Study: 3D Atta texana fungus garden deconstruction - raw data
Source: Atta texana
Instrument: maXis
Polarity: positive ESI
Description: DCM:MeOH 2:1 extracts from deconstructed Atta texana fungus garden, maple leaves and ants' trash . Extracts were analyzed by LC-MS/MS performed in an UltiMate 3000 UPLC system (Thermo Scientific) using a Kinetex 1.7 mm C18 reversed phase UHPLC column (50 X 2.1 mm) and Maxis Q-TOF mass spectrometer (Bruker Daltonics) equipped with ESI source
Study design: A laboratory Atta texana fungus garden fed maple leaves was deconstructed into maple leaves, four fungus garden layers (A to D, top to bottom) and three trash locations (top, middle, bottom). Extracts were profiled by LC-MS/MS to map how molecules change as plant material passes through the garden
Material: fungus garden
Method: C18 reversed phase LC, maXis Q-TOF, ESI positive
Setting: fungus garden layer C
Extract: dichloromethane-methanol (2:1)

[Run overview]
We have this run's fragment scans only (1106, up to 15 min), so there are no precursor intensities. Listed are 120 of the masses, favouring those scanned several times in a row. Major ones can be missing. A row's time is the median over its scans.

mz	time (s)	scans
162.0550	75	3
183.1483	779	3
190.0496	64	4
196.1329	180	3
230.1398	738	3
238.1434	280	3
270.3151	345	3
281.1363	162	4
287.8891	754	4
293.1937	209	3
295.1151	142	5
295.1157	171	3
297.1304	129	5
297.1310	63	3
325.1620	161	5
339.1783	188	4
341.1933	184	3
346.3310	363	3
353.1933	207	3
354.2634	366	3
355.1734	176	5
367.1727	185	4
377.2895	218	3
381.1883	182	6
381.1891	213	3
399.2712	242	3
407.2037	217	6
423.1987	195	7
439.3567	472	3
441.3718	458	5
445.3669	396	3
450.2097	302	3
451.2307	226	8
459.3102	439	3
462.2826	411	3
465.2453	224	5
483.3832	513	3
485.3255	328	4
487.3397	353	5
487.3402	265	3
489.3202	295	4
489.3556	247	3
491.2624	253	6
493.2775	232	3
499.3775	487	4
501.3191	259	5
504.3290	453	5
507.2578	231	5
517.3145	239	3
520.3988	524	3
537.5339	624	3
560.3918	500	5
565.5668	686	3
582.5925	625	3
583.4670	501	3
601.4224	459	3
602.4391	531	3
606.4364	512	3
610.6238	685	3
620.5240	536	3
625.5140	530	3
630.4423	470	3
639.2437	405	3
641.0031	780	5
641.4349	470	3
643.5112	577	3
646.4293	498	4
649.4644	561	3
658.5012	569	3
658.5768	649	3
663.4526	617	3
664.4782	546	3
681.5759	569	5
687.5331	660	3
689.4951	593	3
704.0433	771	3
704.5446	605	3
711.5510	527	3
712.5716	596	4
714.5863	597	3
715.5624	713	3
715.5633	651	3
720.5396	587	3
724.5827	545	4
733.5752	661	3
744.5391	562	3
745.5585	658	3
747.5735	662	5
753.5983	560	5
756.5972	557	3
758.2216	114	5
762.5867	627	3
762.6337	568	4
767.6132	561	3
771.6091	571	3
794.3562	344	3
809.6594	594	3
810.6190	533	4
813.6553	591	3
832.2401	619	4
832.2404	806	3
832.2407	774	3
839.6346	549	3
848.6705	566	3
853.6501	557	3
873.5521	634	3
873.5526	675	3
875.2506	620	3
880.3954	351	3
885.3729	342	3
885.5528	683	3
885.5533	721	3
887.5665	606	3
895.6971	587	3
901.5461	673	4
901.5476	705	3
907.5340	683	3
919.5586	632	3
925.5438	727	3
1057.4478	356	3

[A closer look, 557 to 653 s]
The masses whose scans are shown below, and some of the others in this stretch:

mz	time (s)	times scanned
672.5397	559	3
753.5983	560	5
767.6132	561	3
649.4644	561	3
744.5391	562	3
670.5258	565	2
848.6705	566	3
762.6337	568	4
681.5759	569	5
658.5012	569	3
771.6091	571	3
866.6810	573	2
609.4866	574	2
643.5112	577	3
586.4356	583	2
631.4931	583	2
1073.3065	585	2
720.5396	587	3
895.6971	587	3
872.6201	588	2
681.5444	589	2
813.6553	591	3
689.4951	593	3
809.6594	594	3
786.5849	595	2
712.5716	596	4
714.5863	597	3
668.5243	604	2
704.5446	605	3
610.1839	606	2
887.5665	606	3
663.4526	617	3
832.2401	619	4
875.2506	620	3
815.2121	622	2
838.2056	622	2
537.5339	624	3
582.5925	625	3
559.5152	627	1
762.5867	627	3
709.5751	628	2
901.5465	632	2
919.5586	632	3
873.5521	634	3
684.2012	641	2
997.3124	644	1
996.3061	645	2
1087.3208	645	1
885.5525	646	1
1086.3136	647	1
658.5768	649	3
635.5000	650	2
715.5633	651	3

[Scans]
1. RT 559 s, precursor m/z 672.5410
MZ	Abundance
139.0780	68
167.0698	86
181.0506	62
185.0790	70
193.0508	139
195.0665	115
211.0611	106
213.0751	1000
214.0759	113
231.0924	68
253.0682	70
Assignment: Ion formula probably C38H74NO8+. A better scan would help confirm this.
Fragment ions:
- 213.0751 C10H13O5+
- 167.0698 C9H11O3+

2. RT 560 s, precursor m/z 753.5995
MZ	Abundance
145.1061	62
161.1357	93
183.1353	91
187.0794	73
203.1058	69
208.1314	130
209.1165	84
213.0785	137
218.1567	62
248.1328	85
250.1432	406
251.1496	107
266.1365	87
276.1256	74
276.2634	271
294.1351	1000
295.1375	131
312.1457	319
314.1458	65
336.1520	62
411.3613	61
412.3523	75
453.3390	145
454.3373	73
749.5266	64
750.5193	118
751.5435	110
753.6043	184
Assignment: Likely the lipid HexCer 37:4;O2 (C43H77NO8, [M+NH4]+). A better scan would help confirm this.
Fragment ions:
- 753.6043 C43H81N2O8+ (precursor)
- 454.3373 C22H48NO8+
- 411.3613 C29H47O+
- 312.1457 C18H20N2O3+•
- 294.1351 C18H18N2O2+•
- 251.1496 C11H23O6+
- 250.1432 C14H20NO3+
- 213.0785 C13H11NO2+•
- 209.1165 C12H17O3+
- 203.1058 C13H15O2+

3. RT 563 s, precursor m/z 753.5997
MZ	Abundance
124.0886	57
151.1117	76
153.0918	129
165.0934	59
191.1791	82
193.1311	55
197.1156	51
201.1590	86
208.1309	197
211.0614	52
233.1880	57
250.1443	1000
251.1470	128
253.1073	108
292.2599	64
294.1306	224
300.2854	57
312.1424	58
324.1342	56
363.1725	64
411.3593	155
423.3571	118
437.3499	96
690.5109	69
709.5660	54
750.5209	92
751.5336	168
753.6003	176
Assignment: A weak lead: HexCer 37:4;O2, C43H77NO8, [M+NH4]+. A better scan would help confirm this.
Fragment ions:
- 753.6003 C43H81N2O8+ (precursor)
- 423.3571 C25H47N2O3+
- 411.3593 C24H47N2O3+
- 312.1424 C15H22NO6+
- 253.1073 C13H17O5+
- 250.1443 C14H20NO3+
- 201.1590 C10H21N2O2+
- 191.1791 C14H23+
- 153.0918 C9H13O2+
- 151.1117 C10H15O+

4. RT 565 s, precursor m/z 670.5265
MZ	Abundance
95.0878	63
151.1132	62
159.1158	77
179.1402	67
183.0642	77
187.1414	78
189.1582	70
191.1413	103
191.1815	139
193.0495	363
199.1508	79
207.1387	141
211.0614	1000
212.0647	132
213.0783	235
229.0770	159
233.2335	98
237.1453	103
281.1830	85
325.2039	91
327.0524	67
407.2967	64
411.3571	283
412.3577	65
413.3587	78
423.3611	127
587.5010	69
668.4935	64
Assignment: Ion formula probably C38H72NO8+. A better scan would help confirm this.

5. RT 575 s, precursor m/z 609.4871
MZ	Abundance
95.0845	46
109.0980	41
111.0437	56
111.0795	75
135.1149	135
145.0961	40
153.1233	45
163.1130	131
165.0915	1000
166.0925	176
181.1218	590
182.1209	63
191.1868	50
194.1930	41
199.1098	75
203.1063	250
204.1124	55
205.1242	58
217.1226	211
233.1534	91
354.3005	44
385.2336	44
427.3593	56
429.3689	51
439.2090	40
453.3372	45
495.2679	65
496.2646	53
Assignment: Ion formula probably C40H65O4+. A better scan would help confirm this.
Fragment ions:
- 453.3372 C30H45O3+
- 233.1534 C15H21O2+
- 217.1226 C14H17O2+
- 203.1063 C13H15O2+
- 181.1218 C11H17O2+
- 165.0915 C10H13O2+
- 111.0795 C7H11O+
- 111.0437 C6H7O2+
- 95.0845 C7H11+

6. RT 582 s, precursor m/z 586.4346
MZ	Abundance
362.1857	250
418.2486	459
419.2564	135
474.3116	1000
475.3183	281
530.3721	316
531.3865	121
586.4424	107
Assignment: C36H61NO3P+; most likely C36H60NO3P as [M+H]+. No structure assigned. Class: Benzene and substituted derivatives.
Fragment ions:
- 586.4424 C36H61NO3P+ (precursor)
- 475.3183 C28H46NO3P+•
- 474.3116 C28H45NO3P+
- 419.2564 C24H38NO3P+•
- 418.2486 C24H37NO3P+
- 362.1857 C20H29NO3P+
Ranked candidates for C36H60NO3P [M+H]+:
- CCCCN(CCCC)P(=O)(Oc1ccc(C(C)(C)C)cc1C(C)(C)C)Oc1ccc(C(C)(C)C)cc1C(C)(C)C (in silico): 0.11
- CC(C)(C)c1cc(C(C)(C)C)c(OP(N)(=O)Oc2c(C(C)(C)C)cc(C(C)(C)C)cc2C(C)(C)C)c(C(C)(C)C)c1 (in silico): 0.03
- something else: 0.86

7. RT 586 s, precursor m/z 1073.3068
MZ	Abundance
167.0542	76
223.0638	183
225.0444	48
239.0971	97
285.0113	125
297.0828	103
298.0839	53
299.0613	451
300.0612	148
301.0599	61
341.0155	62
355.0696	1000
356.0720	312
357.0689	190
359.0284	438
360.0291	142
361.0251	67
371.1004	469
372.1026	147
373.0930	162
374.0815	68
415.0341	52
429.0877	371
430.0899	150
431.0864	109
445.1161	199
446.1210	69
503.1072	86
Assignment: Likely siloxane background ion.

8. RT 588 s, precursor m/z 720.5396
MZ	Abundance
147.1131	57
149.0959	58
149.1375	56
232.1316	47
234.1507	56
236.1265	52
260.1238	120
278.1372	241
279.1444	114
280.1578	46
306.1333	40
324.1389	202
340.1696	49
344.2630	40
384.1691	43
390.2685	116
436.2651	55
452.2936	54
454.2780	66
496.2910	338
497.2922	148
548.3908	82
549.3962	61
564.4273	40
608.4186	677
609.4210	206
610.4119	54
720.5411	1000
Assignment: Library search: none. Formula: undetermined. Low-mass fragments fit 149.0959 C10H13O+.

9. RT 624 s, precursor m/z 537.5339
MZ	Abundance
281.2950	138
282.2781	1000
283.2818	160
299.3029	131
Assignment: [M+H]+ of C34H68N2O2; a weak lead is N-[2-(hexadecanoylamino)ethyl]hexadecanamide, CCCCCCCCCCCCCCCC(=O)NCCNC(=O)CCCCCCCCCCCCCCC or something close to it. Class: Fatty Acyls.
Fragment ions:
- 282.2781 C18H36NO+
- 281.2950 C18H37N2+

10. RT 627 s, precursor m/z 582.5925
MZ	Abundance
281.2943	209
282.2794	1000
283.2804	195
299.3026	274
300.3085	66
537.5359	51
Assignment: [M+NH4]+ of C36H72N2O2; probably N-[2-(hexadecanoylamino)ethyl]octadecanamide, CCCCCCCCCCCCCCCCCC(=O)NCCNC(=O)CCCCCCCCCCCCCCC or a near isomer.
Fragment ions:
- 537.5359 C34H69N2O2+
- 282.2794 C18H36NO+
- 281.2943 C18H37N2+

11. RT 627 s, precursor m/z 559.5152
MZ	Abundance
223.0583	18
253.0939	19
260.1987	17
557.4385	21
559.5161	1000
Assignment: Appears at about the same time as scan 9, and the two masses fit one molecule, C34H68N2O2, as [M+H]+ there and [M+Na]+ here. The ion is then C34H68N2NaO2+.

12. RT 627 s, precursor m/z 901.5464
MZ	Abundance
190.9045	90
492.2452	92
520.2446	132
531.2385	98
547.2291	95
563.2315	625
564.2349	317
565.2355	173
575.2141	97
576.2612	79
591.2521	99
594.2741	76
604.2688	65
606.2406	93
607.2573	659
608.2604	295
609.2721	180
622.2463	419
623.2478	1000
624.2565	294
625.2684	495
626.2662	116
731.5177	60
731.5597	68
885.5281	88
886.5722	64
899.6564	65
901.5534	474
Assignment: Ion formula probably C55H73N4O7+. A better scan would help confirm this.
Fragment ions:
- 901.5534 C55H73N4O7+ (precursor)
- 626.2662 C41H38O6+•
- 625.2684 C35H37N4O7+
- 624.2565 C35H36N4O7+•
- 623.2478 C35H35N4O7+
- 609.2721 C35H37N4O6+
- 607.2573 C35H35N4O6+
- 604.2688 C38H38NO6+
- 564.2349 C35H34NO6+
- 563.2315 C35H33NO6+•
- 520.2446 C29H34N3O6+

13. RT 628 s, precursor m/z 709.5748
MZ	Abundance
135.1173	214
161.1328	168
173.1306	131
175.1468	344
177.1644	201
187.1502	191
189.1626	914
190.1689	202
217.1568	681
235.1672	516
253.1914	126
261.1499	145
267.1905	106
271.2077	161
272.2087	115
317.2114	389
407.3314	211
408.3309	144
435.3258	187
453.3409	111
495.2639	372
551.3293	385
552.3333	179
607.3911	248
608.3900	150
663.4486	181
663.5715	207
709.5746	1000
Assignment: Ion formula probably C46H77O5+. A better scan would help confirm this.

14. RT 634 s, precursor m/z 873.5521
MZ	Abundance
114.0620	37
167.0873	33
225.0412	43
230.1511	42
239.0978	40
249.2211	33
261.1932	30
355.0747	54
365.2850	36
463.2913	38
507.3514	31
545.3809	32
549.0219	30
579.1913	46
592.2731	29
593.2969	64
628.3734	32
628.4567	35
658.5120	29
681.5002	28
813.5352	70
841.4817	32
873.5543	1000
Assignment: Likely siloxane background ion. A better scan would help confirm this.

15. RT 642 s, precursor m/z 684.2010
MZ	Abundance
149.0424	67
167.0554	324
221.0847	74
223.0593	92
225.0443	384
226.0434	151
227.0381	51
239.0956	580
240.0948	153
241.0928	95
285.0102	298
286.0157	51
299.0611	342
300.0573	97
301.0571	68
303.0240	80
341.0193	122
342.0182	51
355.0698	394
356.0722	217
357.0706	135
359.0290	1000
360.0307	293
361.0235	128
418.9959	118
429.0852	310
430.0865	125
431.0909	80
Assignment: Likely siloxane background ion.

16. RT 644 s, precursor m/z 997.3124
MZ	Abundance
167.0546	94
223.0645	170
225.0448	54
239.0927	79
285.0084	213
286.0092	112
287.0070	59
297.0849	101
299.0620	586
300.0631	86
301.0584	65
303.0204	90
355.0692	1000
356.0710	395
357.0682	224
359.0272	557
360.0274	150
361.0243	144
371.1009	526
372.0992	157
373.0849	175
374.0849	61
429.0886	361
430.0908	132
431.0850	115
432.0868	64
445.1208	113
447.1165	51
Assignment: Likely siloxane background ion.

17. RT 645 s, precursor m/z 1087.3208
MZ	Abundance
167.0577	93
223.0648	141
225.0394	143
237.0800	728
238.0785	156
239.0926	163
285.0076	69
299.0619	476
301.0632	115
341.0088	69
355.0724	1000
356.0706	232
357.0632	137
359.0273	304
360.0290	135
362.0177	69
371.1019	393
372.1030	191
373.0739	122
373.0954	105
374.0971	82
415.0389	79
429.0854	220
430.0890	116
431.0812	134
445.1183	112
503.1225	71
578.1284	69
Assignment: Likely siloxane background ion.

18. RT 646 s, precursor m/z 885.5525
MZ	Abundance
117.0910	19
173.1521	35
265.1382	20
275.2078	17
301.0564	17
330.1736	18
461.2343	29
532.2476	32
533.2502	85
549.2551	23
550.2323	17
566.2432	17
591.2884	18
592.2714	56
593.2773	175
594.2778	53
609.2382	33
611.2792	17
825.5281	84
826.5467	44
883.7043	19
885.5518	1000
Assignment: [M+H]+ of C55H72N4O6; a weak lead is CCC1c2cc3[nH]c4c(c3C)C(=O)C(C(=O)OC)=c4c3nc(cc4[nH]c(cc(n2)C1C)c(=C(C)O)c4C)C(C)C3CCC(=O)OCC=C(C)CCCC(C)CCC=C(C)CCC=C(C)C or something close to it.
Fragment ions:
- 885.5518 C55H73N4O6+ (precursor)
- 826.5467 C54H72N3O4+
- 825.5281 C53H69N4O4+
- 611.2792 C41H39O5+
- 593.2773 C35H37N4O5+
- 592.2714 C37H38NO6+
- 550.2323 C33H32N3O5+
- 533.2502 C30H35N3O6+•
- 532.2476 C35H34NO4+
- 461.2343 C30H29N4O+
- 330.1736 C22H22N2O+•
- 301.0564 C13H9N4O5+
- 275.2078 C12H27N4O3+
- 265.1382 C10H21N2O6+
- 117.0910 C6H13O2+
Ranked candidates for C55H72N4O6 [M+H]+:
- CCC1c2cc3[nH]c4c(c3C)C(=O)C(C(=O)OC)=c4c3nc(cc4[nH]c(cc(n2)C1C)c(=C(C)O)c4C)C(C)C3CCC(=O)OCC=C(C)CCCC(C)CCC=C(C)CCC=C(C)C: 0.35
- CCC1c2cc3[nH]c4c(c5nc(cc6[nH]c(cc(n2)C1C)c(C(C)=O)c6C)C(C)C5CCC(=O)OCC=C(C)CCCC(C)CCC=C(C)CCC=C(C)C)C(C(=O)OC)=C(O)c4c3C: 0.18
- CC=C1c2cc3[nH]c4c(c3C)C(=O)C(C(=O)OC)=c4c3nc(cc4[nH]c(cc(n2)C1C)c(=C(C)O)c4C)C(C)C3CCC(=O)OCC=C(C)CCCC(C)CCCC(C)CCC=C(C)C: 0.04
- something else: 0.43

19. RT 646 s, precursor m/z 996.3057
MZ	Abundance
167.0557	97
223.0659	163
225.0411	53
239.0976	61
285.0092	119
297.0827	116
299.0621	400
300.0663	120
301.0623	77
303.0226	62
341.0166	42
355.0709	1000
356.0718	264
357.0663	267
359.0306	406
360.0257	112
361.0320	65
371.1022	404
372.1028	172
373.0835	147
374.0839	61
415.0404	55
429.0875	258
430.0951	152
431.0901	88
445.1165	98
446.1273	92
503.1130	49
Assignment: Likely siloxane background ion.

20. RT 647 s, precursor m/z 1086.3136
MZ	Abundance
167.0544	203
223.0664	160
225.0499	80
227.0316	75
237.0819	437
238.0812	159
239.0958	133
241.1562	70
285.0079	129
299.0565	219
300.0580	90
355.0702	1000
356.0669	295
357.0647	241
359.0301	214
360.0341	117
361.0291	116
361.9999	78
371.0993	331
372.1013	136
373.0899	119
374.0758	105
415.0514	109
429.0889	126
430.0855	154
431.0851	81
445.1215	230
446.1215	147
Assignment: Likely siloxane background ion.

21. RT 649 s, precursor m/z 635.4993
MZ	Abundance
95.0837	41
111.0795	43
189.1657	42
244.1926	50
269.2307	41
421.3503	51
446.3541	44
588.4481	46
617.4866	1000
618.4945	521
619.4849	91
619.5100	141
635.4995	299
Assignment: Ion formula probably C40H68NaO4+.
Fragment ions:
- 635.4995 C40H68NaO4+ (precursor)
- 618.4945 C40H67NaO3+•
- 617.4866 C40H66NaO3+
- 111.0795 C7H11O+

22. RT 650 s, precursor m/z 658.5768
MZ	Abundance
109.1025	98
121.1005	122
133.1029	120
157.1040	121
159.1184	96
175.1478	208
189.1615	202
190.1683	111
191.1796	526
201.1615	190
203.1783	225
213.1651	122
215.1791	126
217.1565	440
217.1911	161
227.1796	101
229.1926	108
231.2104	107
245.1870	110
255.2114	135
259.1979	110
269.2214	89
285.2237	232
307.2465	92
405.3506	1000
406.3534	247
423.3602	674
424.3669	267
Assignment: Ion formula probably C42H76NO4+. A better scan would help confirm this. Some main peaks are unassigned, so the spectrum may be mixed.

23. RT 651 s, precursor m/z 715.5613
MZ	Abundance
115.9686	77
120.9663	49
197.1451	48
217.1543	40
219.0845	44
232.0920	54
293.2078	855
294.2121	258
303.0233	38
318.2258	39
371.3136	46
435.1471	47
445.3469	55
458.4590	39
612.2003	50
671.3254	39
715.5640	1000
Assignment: Ion formula probably C46H76NaO4+. A better scan would help confirm this.
Fragment ions:
- 715.5640 C46H76NaO4+ (precursor)
- 445.3469 C32H45O+
- 371.3136 C22H43O4+
- 293.2078 C16H30NaO3+

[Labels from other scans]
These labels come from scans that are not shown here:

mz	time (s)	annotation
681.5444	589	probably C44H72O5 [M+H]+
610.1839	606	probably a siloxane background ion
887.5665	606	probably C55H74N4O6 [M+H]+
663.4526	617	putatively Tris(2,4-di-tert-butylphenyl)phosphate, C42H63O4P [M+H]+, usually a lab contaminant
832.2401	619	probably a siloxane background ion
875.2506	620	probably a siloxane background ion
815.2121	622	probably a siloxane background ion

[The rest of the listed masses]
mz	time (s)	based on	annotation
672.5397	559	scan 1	tentatively C38H74NO8+
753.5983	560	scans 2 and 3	likely HexCer 37:4;O2, C43H77NO8 [M+NH4]+
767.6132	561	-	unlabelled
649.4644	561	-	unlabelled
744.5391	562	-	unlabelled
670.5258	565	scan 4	tentatively C38H72NO8+
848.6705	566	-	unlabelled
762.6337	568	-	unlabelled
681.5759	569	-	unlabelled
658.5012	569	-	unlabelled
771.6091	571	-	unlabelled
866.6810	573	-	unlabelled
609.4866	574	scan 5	tentatively C40H65O4+
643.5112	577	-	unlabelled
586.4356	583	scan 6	probably C36H60NO3P [M+H]+
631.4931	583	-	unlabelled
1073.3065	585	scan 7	probably a siloxane background ion
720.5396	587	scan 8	unlabelled
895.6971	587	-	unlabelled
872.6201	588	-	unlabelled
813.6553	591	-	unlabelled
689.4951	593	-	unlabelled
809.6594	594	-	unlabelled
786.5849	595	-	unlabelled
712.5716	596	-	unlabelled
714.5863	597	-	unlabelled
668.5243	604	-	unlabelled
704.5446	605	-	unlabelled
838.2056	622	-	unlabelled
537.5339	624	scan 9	tentatively N-[2-(hexadecanoylamino)ethyl]hexadecanamide or an isomer, C34H68N2O2 [M+H]+, usually a lab contaminant
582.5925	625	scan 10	likely N-[2-(hexadecanoylamino)ethyl]octadecanamide or an isomer, C36H72N2O2 [M+NH4]+, usually a lab contaminant
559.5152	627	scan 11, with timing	probably [M+Na]+ of the molecule that gives 537.5339 (tentatively N-[2-(hexadecanoylamino)ethyl]hexadecanamide or an isomer), usually a lab contaminant
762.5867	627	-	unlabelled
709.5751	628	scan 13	tentatively C46H77O5+
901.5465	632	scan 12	tentatively C55H73N4O7+
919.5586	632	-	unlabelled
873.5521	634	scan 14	probably a siloxane background ion
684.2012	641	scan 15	probably a siloxane background ion
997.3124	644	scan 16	probably a siloxane background ion
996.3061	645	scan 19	probably a siloxane background ion
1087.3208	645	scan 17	probably a siloxane background ion
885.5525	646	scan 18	tentatively CCC1c2cc3[nH]c4c(c3C)C(=O)C(C(=O)OC)=c4c3nc(cc4[nH]c(cc(n2)C1C)c(=C(C)O)c4C)C(C)C3CCC(=O)OCC=C(C)CCCC(C)CCC=C(C)CCC=C(C)C or an isomer, C55H72N4O6 [M+H]+
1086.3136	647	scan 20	probably a siloxane background ion
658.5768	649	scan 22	tentatively C42H76NO4+ (the spectrum may be mixed)
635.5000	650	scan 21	tentatively C40H68NaO4+
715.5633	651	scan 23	tentatively C46H76NaO4+

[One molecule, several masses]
- At 624 s, 2 masses probably come from one molecule, tentatively N-[2-(hexadecanoylamino)ethyl]hexadecanamide or an isomer (C34H68N2O2), usually a lab contaminant: 537.5339 [M+H]+ and 559.5152 [M+Na]+.